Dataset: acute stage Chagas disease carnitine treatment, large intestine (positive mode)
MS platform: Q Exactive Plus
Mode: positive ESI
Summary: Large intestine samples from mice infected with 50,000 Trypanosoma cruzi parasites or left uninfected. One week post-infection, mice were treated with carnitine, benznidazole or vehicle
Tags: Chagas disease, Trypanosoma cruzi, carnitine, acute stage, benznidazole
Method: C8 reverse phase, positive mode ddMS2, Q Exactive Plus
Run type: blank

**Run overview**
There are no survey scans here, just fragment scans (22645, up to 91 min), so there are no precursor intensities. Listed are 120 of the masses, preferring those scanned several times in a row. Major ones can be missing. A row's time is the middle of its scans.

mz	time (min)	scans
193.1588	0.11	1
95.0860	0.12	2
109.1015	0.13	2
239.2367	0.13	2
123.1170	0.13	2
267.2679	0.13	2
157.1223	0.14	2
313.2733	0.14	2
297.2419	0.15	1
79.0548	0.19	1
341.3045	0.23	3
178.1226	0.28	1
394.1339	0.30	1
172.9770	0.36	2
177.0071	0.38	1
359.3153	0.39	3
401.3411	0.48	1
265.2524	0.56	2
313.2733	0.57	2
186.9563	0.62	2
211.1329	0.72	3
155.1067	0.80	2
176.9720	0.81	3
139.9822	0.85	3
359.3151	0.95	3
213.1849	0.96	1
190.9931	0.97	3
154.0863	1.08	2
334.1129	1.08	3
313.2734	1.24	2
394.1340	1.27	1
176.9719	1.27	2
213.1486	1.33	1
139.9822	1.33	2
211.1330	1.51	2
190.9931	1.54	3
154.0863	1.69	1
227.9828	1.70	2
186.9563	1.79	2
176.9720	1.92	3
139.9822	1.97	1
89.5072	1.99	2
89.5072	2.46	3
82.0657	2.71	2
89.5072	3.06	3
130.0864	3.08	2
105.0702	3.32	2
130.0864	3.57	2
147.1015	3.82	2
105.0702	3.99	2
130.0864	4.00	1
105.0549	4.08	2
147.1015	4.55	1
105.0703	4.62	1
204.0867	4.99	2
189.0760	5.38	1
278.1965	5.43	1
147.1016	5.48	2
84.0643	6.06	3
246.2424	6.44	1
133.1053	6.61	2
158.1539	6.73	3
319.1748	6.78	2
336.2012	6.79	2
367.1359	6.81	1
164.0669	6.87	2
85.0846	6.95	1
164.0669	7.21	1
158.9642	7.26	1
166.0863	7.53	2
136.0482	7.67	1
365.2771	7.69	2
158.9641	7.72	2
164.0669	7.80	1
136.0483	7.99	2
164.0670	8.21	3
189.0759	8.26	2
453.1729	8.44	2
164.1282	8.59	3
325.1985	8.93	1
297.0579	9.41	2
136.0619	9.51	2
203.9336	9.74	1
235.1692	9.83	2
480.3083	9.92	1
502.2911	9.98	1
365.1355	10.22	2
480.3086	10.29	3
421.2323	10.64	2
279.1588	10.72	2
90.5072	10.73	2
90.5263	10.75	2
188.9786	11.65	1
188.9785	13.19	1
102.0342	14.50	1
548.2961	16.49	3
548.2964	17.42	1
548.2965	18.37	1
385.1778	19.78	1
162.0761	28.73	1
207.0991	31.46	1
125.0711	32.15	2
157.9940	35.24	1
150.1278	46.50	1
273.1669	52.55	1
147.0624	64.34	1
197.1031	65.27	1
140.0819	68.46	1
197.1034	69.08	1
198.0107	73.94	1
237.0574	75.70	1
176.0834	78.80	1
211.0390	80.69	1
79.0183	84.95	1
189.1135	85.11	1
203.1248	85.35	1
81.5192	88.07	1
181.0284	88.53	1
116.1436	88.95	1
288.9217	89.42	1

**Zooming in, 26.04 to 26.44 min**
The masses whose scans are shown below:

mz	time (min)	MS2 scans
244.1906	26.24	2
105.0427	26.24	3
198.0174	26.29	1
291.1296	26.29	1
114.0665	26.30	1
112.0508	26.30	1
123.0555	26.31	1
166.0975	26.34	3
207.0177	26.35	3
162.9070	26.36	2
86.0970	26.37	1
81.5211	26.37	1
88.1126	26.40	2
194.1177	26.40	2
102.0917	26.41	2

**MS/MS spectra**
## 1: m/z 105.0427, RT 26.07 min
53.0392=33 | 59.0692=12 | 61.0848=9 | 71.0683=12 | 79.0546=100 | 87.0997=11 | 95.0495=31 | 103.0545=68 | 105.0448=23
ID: No confident match or formula.

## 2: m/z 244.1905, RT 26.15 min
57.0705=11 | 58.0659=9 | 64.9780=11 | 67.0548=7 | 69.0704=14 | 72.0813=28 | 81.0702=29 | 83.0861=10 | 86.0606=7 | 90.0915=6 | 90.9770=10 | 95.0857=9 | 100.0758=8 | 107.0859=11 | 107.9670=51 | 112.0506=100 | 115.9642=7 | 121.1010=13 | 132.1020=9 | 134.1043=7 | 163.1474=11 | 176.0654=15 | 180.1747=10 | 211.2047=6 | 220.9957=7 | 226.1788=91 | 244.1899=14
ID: Composition C13H26NO3+; not identified further.

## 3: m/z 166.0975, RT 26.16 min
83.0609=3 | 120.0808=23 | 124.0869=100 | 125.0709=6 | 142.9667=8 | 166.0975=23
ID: Likely formula C8H11N3O ([M+H]+, ion C8H12N3O+).
Assigned peaks: 124.0869: C6H10N3+; 125.0709: C6H9N2O+; 166.0975: C8H12N3O+ (precursor)

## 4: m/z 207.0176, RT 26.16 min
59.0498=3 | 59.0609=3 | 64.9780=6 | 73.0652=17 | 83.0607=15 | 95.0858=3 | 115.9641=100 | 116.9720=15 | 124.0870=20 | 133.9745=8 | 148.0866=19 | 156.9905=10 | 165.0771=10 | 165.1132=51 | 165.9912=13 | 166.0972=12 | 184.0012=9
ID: Fragments with one fitting formula: 83.0607 C4H7N2+.

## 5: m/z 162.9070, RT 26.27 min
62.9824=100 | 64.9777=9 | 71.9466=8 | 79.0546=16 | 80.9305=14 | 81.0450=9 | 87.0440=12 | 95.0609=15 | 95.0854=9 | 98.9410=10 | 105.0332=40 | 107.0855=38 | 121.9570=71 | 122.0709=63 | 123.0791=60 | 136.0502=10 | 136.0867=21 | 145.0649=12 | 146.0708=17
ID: Unassigned.

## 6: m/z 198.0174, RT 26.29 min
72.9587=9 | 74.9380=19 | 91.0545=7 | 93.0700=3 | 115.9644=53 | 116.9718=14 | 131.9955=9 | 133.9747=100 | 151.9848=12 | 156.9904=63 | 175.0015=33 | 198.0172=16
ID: Likely inorganic or metal-containing ion.

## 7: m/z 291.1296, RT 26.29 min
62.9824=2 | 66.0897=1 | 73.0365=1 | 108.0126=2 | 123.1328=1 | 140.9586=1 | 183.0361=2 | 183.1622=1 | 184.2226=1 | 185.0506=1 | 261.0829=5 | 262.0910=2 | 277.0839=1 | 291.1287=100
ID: [M]+ of C20H20P; best candidate, uncertain: Ethyltriphenylphosphonium, CC[P+](c1ccccc1)(c1ccccc1)c1ccccc1. The call may need more than this one scan.
Assigned peaks: 108.0126: C6H5P+•; 183.0361: C12H8P+; 185.0506: C12H10P+; 261.0829: C18H14P+; 262.0910: C18H15P+•; 291.1287: C20H20P+ (precursor)
Structure candidates for C20H20P [M]+, most likely first: 0.62 Ethyltriphenylphosphonium, CC[P+](c1ccccc1)(c1ccccc1)c1ccccc1; 0.38 something else

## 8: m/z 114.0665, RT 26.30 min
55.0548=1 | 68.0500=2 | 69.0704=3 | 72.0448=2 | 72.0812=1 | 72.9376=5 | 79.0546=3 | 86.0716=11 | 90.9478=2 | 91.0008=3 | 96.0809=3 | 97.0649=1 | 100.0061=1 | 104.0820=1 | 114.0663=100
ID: Tentatively Creatinine, CN1CC(=O)NC1=N or a related isomer (C4H7N3O, [M+H]+).

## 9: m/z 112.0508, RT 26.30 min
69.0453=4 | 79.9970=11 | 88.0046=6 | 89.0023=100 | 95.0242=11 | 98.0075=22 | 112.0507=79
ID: Best ion formula, uncertain: C4H6N3O+. Some main peaks are unassigned, so the spectrum may be mixed.

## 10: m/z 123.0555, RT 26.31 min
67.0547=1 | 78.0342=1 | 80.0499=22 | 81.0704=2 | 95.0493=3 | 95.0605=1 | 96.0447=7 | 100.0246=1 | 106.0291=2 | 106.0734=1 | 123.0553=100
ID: Tentatively Nicotinamide, NC(=O)c1cccnc1 or a related isomer (C6H6N2O, [M+H]+). Likely class: Pyridines and derivatives.
Assigned peaks: 78.0342: C5H4N+; 80.0499: C5H6N+; 95.0605: C5H7N2+; 96.0447: C5H6NO+; 106.0291: C6H4NO+; 123.0553: C6H7N2O+ (precursor)
Structure candidates for C6H6N2O [M+H]+, most likely first: 0.40 Nicotinamide, NC(=O)c1cccnc1; 0.60 something else

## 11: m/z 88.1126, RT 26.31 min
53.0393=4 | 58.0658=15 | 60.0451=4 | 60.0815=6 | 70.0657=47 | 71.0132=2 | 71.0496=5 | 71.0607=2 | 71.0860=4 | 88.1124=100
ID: Likely formula C5H13N ([M+H]+, ion C5H14N+).

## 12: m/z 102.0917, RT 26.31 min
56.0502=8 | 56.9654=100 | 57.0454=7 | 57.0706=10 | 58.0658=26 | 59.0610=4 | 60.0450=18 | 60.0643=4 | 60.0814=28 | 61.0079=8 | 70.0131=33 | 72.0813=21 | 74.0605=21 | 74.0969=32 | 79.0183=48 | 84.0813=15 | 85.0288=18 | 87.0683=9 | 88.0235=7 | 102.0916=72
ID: Best ion formula, uncertain: C5H12NO+.

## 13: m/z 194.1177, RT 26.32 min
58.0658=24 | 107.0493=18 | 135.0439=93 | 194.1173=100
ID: [M]+ of C11H16NO2; best candidate, uncertain: (4-carboxyphenyl)methyl-trimethylazanium, C[N+](C)(C)Cc1ccc(C(=O)O)cc1.
Assigned peaks: 58.0658: C3H8N+; 107.0493: C7H7O+; 135.0439: C8H7O2+; 194.1173: C11H16NO2+ (precursor)
Structure candidates for C11H16NO2 [M]+, most likely first: 0.58 (4-carboxyphenyl)methyl-trimethylazanium, C[N+](C)(C)Cc1ccc(C(=O)O)cc1; 0.06 (3-carboxyphenyl)methyl-trimethylazanium, C[N+](C)(C)Cc1cccc(C(=O)O)c1; 0.36 something else

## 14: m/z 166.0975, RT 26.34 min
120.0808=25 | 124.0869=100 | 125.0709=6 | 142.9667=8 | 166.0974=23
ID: Likely formula C8H11N3O ([M+H]+, ion C8H12N3O+). Likely class: Organonitrogen compounds.
Assigned peaks: 124.0869: C6H10N3+; 125.0709: C6H9N2O+; 166.0974: C8H12N3O+ (precursor)

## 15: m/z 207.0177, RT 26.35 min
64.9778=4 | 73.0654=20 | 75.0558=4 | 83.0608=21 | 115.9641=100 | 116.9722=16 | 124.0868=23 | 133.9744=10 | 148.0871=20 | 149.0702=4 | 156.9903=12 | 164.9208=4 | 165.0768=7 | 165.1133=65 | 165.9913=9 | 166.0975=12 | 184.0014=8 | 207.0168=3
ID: Fragments with one fitting formula: 83.0608 C4H7N2+.

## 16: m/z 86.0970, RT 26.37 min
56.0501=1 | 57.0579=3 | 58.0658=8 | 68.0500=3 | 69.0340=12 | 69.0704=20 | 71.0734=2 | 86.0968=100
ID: Mass differences fit NH3 to 69.0704, C2H4 to 58.0658.

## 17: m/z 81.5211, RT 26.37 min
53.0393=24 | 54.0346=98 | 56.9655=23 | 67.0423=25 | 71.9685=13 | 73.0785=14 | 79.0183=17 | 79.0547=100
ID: No annotation.

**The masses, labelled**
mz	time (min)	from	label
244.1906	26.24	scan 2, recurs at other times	probably C13H26NO3+ (perhaps background, or a peak's tail)
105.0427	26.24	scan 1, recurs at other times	no label (perhaps background, or a peak's tail)
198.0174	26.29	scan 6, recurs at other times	probably an inorganic or metal-containing ion (perhaps background, or a peak's tail)
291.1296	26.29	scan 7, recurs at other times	tentatively Ethyltriphenylphosphonium, C20H20P [M]+, usually a lab contaminant (perhaps background, or a peak's tail)
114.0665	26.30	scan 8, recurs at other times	tentatively Creatinine or an isomer, C4H7N3O [M+H]+ (perhaps background, or a peak's tail)
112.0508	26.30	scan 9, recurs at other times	tentatively C4H6N3O+ (the spectrum may be mixed) (perhaps background, or a peak's tail)
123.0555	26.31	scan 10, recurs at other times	tentatively Nicotinamide or an isomer, C6H6N2O [M+H]+ (perhaps background, or a peak's tail)
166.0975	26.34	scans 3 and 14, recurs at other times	probably C8H11N3O [M+H]+ (perhaps background, or a peak's tail)
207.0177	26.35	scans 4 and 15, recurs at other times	no label (perhaps background, or a peak's tail)
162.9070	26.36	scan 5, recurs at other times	no label (perhaps background, or a peak's tail)
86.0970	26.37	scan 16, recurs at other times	no label (perhaps background, or a peak's tail)
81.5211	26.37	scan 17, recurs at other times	no label (perhaps background, or a peak's tail)
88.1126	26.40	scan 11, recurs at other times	probably C5H13N [M+H]+ (perhaps background, or a peak's tail)
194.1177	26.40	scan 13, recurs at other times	tentatively (4-carboxyphenyl)methyl-trimethylazanium, C11H16NO2 [M]+, usually a lab contaminant (perhaps background, or a peak's tail)
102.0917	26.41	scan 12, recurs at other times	tentatively C5H12NO+ (perhaps background, or a peak's tail)